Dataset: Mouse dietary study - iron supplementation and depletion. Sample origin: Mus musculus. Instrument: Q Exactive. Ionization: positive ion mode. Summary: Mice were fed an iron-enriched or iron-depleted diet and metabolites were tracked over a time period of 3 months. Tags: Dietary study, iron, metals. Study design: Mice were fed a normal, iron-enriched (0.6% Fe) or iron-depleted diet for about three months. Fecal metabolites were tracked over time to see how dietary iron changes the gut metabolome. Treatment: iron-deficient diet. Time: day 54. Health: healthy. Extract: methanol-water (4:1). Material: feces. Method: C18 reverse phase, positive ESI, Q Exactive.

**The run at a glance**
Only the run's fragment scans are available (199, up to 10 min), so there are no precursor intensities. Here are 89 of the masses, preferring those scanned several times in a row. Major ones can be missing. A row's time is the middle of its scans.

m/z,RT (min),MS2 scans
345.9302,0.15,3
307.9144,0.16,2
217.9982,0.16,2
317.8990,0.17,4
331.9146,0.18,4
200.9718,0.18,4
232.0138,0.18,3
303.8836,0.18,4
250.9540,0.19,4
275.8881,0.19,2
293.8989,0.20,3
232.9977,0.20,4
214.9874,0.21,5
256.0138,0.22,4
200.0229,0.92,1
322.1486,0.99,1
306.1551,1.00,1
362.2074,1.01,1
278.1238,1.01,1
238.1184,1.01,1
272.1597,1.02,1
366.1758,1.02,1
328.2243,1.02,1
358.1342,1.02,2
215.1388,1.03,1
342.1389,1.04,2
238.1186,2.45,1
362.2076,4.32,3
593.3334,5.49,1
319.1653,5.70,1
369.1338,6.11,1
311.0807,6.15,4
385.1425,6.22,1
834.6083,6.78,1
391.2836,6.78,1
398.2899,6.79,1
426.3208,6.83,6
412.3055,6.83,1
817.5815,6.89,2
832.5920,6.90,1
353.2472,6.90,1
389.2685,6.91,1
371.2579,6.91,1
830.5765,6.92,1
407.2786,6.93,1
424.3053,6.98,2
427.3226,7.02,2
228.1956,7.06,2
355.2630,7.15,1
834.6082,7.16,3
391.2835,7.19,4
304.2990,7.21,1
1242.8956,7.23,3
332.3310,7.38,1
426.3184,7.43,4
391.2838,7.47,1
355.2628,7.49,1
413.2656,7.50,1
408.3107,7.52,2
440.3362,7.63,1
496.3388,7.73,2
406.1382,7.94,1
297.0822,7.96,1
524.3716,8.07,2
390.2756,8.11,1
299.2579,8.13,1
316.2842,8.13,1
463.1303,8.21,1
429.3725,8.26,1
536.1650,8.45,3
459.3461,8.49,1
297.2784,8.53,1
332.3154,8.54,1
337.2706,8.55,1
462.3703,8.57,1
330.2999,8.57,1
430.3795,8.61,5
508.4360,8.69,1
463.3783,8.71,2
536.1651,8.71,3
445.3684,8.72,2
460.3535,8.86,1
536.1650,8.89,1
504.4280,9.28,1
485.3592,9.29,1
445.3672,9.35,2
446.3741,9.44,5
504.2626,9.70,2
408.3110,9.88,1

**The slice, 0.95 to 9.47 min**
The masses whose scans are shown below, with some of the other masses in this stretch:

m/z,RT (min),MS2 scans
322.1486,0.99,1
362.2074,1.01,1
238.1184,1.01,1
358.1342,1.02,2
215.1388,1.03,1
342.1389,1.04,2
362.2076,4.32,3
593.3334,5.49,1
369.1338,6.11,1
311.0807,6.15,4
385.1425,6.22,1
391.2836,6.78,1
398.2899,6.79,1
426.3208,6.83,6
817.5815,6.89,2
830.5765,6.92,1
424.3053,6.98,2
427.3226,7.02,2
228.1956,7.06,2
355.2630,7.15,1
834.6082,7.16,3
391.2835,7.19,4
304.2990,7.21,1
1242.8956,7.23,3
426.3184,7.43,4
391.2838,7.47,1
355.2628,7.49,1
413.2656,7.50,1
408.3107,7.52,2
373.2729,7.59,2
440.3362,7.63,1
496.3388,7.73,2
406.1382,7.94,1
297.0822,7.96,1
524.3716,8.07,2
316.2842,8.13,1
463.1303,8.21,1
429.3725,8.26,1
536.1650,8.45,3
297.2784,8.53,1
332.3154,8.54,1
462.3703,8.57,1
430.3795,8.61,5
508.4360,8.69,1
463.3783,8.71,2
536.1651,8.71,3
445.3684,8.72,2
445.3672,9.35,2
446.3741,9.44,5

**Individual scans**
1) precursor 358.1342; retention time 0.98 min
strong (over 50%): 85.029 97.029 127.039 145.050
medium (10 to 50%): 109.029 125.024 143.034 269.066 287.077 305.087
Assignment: Likely formula C12H20O11 ([M+NH4]+, ion C12H24NO11+).
Peak assignments:
- 85.029 C4H5O2+
- 97.029 C5H5O2+
- 109.029 C6H5O2+
- 125.024 C6H5O3+
- 127.039 C6H7O3+
- 143.034 C6H7O4+
- 145.050 C6H9O4+
- 269.066 C12H13O7+
- 287.077 C12H15O8+
- 305.087 C12H17O9+

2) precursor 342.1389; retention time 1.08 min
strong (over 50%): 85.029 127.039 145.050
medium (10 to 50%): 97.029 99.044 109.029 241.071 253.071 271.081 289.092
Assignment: Likely formula C12H20O10 ([M+NH4]+, ion C12H24NO10+).
Peak assignments:
- 85.029 C4H5O2+
- 97.029 C5H5O2+
- 99.044 C5H7O2+
- 109.029 C6H5O2+
- 127.039 C6H7O3+
- 145.050 C6H9O4+
- 241.071 C11H13O6+
- 253.071 C12H13O6+
- 271.081 C12H15O7+
- 289.092 C12H17O8+

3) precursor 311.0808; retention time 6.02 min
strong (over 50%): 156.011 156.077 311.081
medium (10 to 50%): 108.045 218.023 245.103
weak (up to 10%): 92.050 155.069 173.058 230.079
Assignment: Neutral formula C12H14N4O4S ([M+H]+); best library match Sulfadimethoxine, SMILES COc1cc(NS(=O)(=O)c2ccc(N)cc2)nc(OC)n1.
Peak assignments:
- 92.050 C6H6N+ (*c1ccc(N)cc1)
- 108.045 C6H6NO+
- 156.011 C6H6NO2S+ (*S(=O)(=O)c1ccc(N)cc1)
- 156.077 C6H10N3O2+ (*Nc1cc(OC)nc(OC)n1)
- 218.023 C6H8N3O4S+ (*S(=O)(=O)Nc1cc(OC)nc(OC)n1)
- 245.103 C12H13N4O2+
- 311.081 C12H15N4O4S+ precursor

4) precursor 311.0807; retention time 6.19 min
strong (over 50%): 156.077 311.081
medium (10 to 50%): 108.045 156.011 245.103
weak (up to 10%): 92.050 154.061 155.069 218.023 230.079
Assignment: [M+H]+, C12H14N4O4S, COc1cc(NS(=O)(=O)c2ccc(N)cc2)nc(OC)n1, Sulfadimethoxine [level 2]. Belongs to Benzene and substituted derivatives.
Peak assignments:
- 92.050 C6H6N+ (*c1ccc(N)cc1)
- 108.045 C6H6NO+
- 154.061 C6H8N3O2+ (*Nc1cc(OC)nc(OC)n1)
- 156.011 C6H6NO2S+ (*S(=O)(=O)c1ccc(N)cc1)
- 156.077 C6H10N3O2+ (*Nc1cc(OC)nc(OC)n1)
- 218.023 C6H8N3O4S+ (*S(=O)(=O)Nc1cc(OC)nc(OC)n1)
- 245.103 C12H13N4O2+
- 311.081 C12H15N4O4S+ precursor

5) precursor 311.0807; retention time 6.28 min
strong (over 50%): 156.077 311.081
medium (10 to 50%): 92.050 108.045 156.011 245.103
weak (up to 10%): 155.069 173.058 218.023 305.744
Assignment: Putatively Sulfadimethoxine (C12H14N4O4S, [M+H]+): COc1cc(NS(=O)(=O)c2ccc(N)cc2)nc(OC)n1 Regioisomers cannot be ruled out by MS2. (Benzene and substituted derivatives).
Peak assignments:
- 92.050 C6H6N+ (*c1ccc(N)cc1)
- 108.045 C6H6NO+
- 156.011 C6H6NO2S+ (*S(=O)(=O)c1ccc(N)cc1)
- 156.077 C6H10N3O2+ (*Nc1cc(OC)nc(OC)n1)
- 218.023 C6H8N3O4S+ (*S(=O)(=O)Nc1cc(OC)nc(OC)n1)
- 245.103 C12H13N4O2+
- 311.081 C12H15N4O4S+ precursor

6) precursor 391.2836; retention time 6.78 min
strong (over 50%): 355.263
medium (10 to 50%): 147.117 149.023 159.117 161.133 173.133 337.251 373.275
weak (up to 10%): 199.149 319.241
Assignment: The ion is C24H39O4+. Class: Steroids and steroid derivatives.
Peak assignments:
- 147.117 C11H15+
- 149.023 C8H5O3+
- 159.117 C12H15+
- 161.133 C12H17+
- 173.133 C13H17+
- 199.149 C15H19+
- 319.241 C24H31+
- 337.251 C24H33O+
- 355.263 C24H35O2+
- 373.275 C24H37O3+

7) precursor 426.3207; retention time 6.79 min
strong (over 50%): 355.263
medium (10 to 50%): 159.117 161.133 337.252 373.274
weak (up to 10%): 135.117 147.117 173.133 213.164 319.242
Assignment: Likely Muricholic acid, CC(CCC(=O)O)C1CCC2C3C(O)C(O)C4CC(O)CCC4(C)C3CCC12C (C24H40O5, [M+NH4]+). Class: Steroids and steroid derivatives.
Peak assignments:
- 135.117 C10H15+
- 147.117 C11H15+
- 159.117 C12H15+
- 161.133 C12H17+
- 173.133 C13H17+
- 213.164 C16H21+
- 337.252 C24H33O+
- 355.263 C24H35O2+
- 373.274 C24H37O3+
Possible structures for C24H40O5 [M+NH4]+ (probability):
- Muricholic acid, CC(CCC(=O)O)C1CCC2C3C(O)C(O)C4CC(O)CCC4(C)C3CCC12C: 73%
- CC(CCC(=O)O)C1CCC2C3C(O)CC4CC(O)CCC4(C)C3C(O)CC12C: 5%
- other: 22%

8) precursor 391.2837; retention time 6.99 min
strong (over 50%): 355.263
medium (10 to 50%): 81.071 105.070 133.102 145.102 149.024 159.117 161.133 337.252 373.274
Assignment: The ion is C24H39O4+. Class: Steroids and steroid derivatives.
Peak assignments:
- 81.071 C6H9+
- 105.070 C8H9+
- 133.102 C10H13+
- 145.102 C11H13+
- 149.024 C8H5O3+
- 159.117 C12H15+
- 161.133 C12H17+
- 337.252 C24H33O+
- 355.263 C24H35O2+
- 373.274 C24H37O3+

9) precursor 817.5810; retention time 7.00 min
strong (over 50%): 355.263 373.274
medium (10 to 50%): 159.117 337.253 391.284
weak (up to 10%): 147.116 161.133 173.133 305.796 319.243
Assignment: This mass peaks at the same time as that of scan 7, and together they fit one molecule, C24H40O5, as [M+NH4]+ there and [2M+H]+ here. That would make the ion C48H81O10+.
Peak assignments:
- 147.116 C11H15+
- 159.117 C12H15+
- 161.133 C12H17+
- 173.133 C13H17+
- 319.243 C24H31+
- 337.253 C24H33O+
- 355.263 C24H35O2+
- 373.274 C24H37O3+
- 391.284 C24H39O4+

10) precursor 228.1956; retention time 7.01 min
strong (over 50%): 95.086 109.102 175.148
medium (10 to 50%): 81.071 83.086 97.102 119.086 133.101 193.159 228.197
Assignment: The ion is C13H26NO2+. Class: Fatty Acyls.
Peak assignments:
- 81.071 C6H9+
- 83.086 C6H11+
- 95.086 C7H11+
- 97.102 C7H13+
- 109.102 C8H13+
- 119.086 C9H11+
- 133.101 C10H13+
- 175.148 C13H19+
- 193.159 C13H21O+
- 228.197 C13H26NO2+ precursor

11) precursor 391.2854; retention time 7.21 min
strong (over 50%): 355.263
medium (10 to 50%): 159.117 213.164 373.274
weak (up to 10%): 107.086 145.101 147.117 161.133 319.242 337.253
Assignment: [M+H-H2O]+ of cholic acid (C24H40O5); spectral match. C1C(O)C2C(CC(O)C3(C)C(C(C)CCC(=O)O)CCC23)C2(C)CCC(O)CC12 Stereochemistry is not determined. Class: Steroids and steroid derivatives.
Peak assignments:
- 107.086 C8H11+
- 145.101 C11H13+
- 147.117 C11H15+
- 159.117 C12H15+
- 161.133 C12H17+
- 213.164 C16H21+
- 319.242 C24H31+
- 337.253 C24H33O+
- 355.263 C24H35O2+
- 373.274 C24H37O3+

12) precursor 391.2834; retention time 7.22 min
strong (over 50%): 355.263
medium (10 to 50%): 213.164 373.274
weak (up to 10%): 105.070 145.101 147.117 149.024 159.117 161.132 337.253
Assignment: Putatively cholic acid (C24H40O5, [M+H-H2O]+): CC(CCC(=O)O)C1CCC2C3C(O)CC4CC(O)CCC4(C)C3CC(O)C12C.
Peak assignments:
- 105.070 C8H9+
- 145.101 C11H13+
- 147.117 C11H15+
- 149.024 C8H5O3+
- 159.117 C12H15+
- 161.132 C12H17+
- 213.164 C16H21+
- 337.253 C24H33O+
- 355.263 C24H35O2+
- 373.274 C24H37O3+

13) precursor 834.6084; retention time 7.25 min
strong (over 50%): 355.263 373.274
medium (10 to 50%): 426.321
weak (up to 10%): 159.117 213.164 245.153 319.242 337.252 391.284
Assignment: Comes out with scan 11, and the two masses fit one molecule, C24H40O5, as [M+H-H2O]+ there and [2M+NH4]+ here. So this ion is probably C48H84NO10+.
Peak assignments:
- 319.242 C24H31+
- 337.252 C24H33O+
- 355.263 C24H35O2+
- 373.274 C24H37O3+
- 426.321 C24H44NO5+

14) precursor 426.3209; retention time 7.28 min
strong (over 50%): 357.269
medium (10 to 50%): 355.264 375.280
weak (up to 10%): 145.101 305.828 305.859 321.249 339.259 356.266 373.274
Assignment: The ion is C24H44NO5+. Class: Steroids and steroid derivatives.
Peak assignments:
- 355.264 C24H35O2+

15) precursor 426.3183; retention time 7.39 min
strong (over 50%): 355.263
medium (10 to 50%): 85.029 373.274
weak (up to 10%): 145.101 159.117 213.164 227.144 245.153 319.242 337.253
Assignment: cholic acid, C24H40O5, [M+NH4]+, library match (level 2). SMILES CC(CCC(=O)O)C1CCC2C3C(O)CC4CC(O)CCC4(C)C3CC(O)C12C. (Lipids and lipid-like molecules / Steroids and steroid derivatives).
Peak assignments:
- 145.101 C11H13+
- 159.117 C12H15+
- 213.164 C16H21+
- 227.144 C16H19O+
- 337.253 C24H33O+
- 355.263 C24H35O2+
- 373.274 C24H37O3+

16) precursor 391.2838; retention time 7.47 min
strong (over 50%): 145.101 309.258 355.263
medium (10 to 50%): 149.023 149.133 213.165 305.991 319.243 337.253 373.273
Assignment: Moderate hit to 12-Ketolithocholic acid, CC(CCC(=O)O)C1CCC2C3CCC4CC(O)CCC4(C)C3CC(=O)C12C; C24H38O4 as [M+H]+. The formula is firmer than the structure.
Peak assignments:
- 145.101 C11H13+
- 149.023 C8H5O3+
- 149.133 C11H17+
- 213.165 C16H21+
- 309.258 C23H33+
- 319.243 C24H31+
- 337.253 C24H33O+
- 355.263 C24H35O2+
- 373.273 C24H37O3+

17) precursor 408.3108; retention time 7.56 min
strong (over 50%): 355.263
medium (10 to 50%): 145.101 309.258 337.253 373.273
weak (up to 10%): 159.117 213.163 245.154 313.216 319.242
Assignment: Appears at about the same time as scan 16, and the two masses fit one molecule, C24H38O4, as [M+H]+ there and [M+NH4]+ here. Going by this scan only: [M+NH4]+ of C24H38O4; a weak lead is 7alpha-hydroxy-3-oxo-5beta-cholan-24-oate, CC(CCC(=O)O)C1CCC2C3C(O)CC4CC(=O)CCC4(C)C3CCC12C or something close to it.
Peak assignments:
- 145.101 C11H13+
- 159.117 C12H15+
- 213.163 C16H21+
- 309.258 C23H33+
- 313.216 C21H29O2+
- 319.242 C24H31+
- 337.253 C24H33O+
- 355.263 C24H35O2+
- 373.273 C24H37O3+

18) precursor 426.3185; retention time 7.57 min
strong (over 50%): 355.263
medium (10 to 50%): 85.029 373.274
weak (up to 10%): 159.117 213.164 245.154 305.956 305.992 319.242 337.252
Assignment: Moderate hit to cholic acid, C12(C)C(O)CC3C(C(O)CC4CC(O)CCC43C)C1CCC2C(C)CCC(=O)O; C24H40O5 as [M+NH4]+. The formula is firmer than the structure. Compound class: Lipids and lipid-like molecules / Steroids and steroid derivatives.
Peak assignments:
- 159.117 C12H15+
- 213.164 C16H21+
- 337.252 C24H33O+
- 355.263 C24H35O2+
- 373.274 C24H37O3+

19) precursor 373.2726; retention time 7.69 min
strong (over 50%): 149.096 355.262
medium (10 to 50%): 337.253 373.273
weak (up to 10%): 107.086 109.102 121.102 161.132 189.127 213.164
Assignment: The ion is C24H37O3+.
Peak assignments:
- 107.086 C8H11+
- 109.102 C8H13+
- 121.102 C9H13+
- 149.096 C10H13O+
- 161.132 C12H17+
- 189.127 C13H17O+
- 213.164 C16H21+
- 337.253 C24H33O+
- 355.262 C24H35O2+
- 373.273 C24H37O3+ precursor

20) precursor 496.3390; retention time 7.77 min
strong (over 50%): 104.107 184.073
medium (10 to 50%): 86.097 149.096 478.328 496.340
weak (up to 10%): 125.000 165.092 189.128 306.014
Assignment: LPC 16:0, C24H50NO7P, [M+H]+; lysophosphatidylcholine by its class-specific fragments. Branching and the place of the chain on the backbone are not determined.
Peak assignments:
- 86.097 C5H12N+
- 104.107 C5H14NO+
- 125.000 C2H6O4P+
- 149.096 C10H13O+
- 184.073 C5H15NO4P+
- 189.128 C13H17O+
- 478.328 C24H49NO6P+
- 496.340 C24H51NO7P+ precursor

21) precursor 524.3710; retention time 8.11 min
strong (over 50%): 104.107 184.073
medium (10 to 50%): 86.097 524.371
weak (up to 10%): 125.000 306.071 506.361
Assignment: [M+H]+ of LPC 18:0, C26H54NO7P (rule-based lipid annotation). Branching and the place of the chain on the backbone are not determined.
Peak assignments:
- 86.097 C5H12N+
- 104.107 C5H14NO+
- 125.000 C2H6O4P+
- 184.073 C5H15NO4P+
- 506.361 C26H53NO6P+
- 524.371 C26H55NO7P+ precursor

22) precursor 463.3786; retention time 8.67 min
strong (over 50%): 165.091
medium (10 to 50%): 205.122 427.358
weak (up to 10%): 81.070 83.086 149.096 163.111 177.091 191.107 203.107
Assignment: Likely formula C29H50O4 ([M+H]+, ion C29H51O4+). Class: Prenol lipids.
Peak assignments:
- 81.070 C6H9+
- 83.086 C6H11+
- 149.096 C10H13O+
- 163.111 C11H15O+
- 165.091 C10H13O2+
- 177.091 C11H13O2+
- 191.107 C12H15O2+
- 203.107 C13H15O2+
- 205.122 C13H17O2+
- 427.358 C29H47O2+
Possible structures for C29H50O4 [M+H]+ (probability):
- Cc1c(C)c2c(c(C)c1O)CCC(C)(CCCC(C)CCCC(C)(O)CCCC(C)(C)O)O2: 24%
- Cc1c(C)c2c(c(C)c1O)CCC(C)(CCCC(C)CC(O)CC(C)CCCC(C)(C)O)O2: 9%
- other: 67%

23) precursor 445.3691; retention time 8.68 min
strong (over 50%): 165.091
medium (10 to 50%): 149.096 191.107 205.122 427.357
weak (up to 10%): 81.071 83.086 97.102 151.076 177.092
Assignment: Elutes with scan 22, and the two masses fit one molecule, C29H50O4, as [M+H]+ there and [M+H-H2O]+ here. That would make the ion C29H49O3+.
Peak assignments:
- 81.071 C6H9+
- 83.086 C6H11+
- 97.102 C7H13+
- 149.096 C10H13O+
- 151.076 C9H11O2+
- 165.091 C10H13O2+
- 177.092 C11H13O2+
- 191.107 C12H15O2+
- 205.122 C13H17O2+
- 427.357 C29H47O2+

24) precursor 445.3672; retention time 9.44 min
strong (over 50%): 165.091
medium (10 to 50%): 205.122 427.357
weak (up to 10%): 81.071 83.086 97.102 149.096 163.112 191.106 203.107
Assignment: The ion is C29H49O3+. Class: Prenol lipids.
Peak assignments:
- 81.071 C6H9+
- 83.086 C6H11+
- 97.102 C7H13+
- 149.096 C10H13O+
- 163.112 C11H15O+
- 165.091 C10H13O2+
- 191.106 C12H15O2+
- 203.107 C13H15O2+
- 205.122 C13H17O2+
- 427.357 C29H47O2+

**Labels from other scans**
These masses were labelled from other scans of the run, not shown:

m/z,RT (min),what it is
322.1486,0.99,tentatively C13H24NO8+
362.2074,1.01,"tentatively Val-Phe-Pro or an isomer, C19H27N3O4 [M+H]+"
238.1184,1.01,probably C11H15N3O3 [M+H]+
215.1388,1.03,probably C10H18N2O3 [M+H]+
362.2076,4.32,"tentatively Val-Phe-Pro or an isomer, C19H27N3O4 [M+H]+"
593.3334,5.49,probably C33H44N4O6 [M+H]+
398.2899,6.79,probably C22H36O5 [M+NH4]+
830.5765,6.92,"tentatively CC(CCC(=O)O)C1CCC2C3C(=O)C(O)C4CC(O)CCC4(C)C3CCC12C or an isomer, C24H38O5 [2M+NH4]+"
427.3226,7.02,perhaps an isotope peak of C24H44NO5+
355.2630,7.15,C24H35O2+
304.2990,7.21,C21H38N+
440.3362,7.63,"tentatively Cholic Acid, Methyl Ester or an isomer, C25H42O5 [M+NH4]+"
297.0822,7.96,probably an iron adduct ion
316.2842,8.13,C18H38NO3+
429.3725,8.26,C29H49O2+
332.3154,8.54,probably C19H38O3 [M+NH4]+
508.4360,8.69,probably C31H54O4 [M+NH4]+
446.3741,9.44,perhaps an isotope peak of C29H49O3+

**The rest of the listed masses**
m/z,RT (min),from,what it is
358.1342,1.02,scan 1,probably C12H20O11 [M+NH4]+
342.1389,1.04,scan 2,probably C12H20O10 [M+NH4]+
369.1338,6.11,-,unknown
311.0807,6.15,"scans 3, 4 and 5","putatively Sulfadimethoxine, C12H14N4O4S [M+H]+, often an added standard"
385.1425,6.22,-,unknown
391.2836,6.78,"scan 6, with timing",probably [M+H-H2O]+ of the molecule that gives 426.3208 (likely Muricholic acid)
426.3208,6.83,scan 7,"likely Muricholic acid, C24H40O5 [M+NH4]+"
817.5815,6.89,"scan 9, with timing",probably [2M+H]+ of the molecule that gives 426.3208 (likely Muricholic acid)
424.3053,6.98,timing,probably [M+NH4]+ of the molecule that gives 830.5765 (C24H38O5)
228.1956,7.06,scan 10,C13H26NO2+
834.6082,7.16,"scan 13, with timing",probably [2M+NH4]+ of the molecule that gives 391.2835 (putatively cholic acid)
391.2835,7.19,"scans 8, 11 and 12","putatively cholic acid, C24H40O5 [M+H-H2O]+"
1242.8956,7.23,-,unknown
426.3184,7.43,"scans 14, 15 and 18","putatively cholic acid, C24H40O5 [M+NH4]+"
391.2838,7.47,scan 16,"tentatively 12-Ketolithocholic acid or an isomer, C24H38O4 [M+H]+"
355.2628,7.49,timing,probably [M+H-2H2O]+ of the molecule that gives 391.2838 (tentatively 12-Ketolithocholic acid or an isomer)
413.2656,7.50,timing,probably [M+Na]+ of the molecule that gives 391.2838 (tentatively 12-Ketolithocholic acid or an isomer)
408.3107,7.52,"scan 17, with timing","tentatively 7alpha-hydroxy-3-oxo-5beta-cholan-24-oate or an isomer, C24H38O4 [M+NH4]+, though it may just be [M+NH4]+ of the molecule that gives 391.2838 (tentatively 12-Ketolithocholic acid or an isomer)"
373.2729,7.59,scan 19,C24H37O3+
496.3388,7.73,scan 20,"LPC 16:0, C24H50NO7P [M+H]+"
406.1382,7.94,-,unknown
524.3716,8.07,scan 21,"LPC 18:0, C26H54NO7P [M+H]+"
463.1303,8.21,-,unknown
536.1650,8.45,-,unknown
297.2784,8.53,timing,probably [M+H-H2O]+ of the molecule that gives 332.3154 (C19H38O3)
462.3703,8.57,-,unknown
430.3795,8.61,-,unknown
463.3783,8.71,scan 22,probably C29H50O4 [M+H]+
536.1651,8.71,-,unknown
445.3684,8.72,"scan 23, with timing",probably [M+H-H2O]+ of the molecule that gives 463.3783 (C29H50O4)
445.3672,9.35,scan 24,C29H49O3+

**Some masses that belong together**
- At 6.83 min, 3 masses probably come from one molecule, likely Muricholic acid (C24H40O5): 426.3208 [M+NH4]+, 391.2836 [M+H-H2O]+ and 817.5815 [2M+H]+.
- At 6.92 min, 2 masses probably come from one molecule, tentatively CC(CCC(=O)O)C1CCC2C3C(=O)C(O)C4CC(O)CCC4(C)C3CCC12C or an isomer (C24H38O5): 830.5765 [2M+NH4]+ and 424.3053 [M+NH4]+.
- At 7.19 min, 2 masses probably come from one molecule, putatively cholic acid (C24H40O5): 391.2835 [M+H-H2O]+ and 834.6082 [2M+NH4]+.
- At 7.47 min, 3 masses probably come from one molecule, tentatively 12-Ketolithocholic acid or an isomer (C24H38O4): 391.2838 [M+H]+, 413.2656 [M+Na]+ and 355.2628 [M+H-2H2O]+.
- At 8.54 min, 2 masses probably come from one molecule, C19H38O3: 332.3154 [M+NH4]+ and 297.2784 [M+H-H2O]+.
- At 8.71 min, 2 masses probably come from one molecule, C29H50O4: 463.3783 [M+H]+ and 445.3684 [M+H-H2O]+.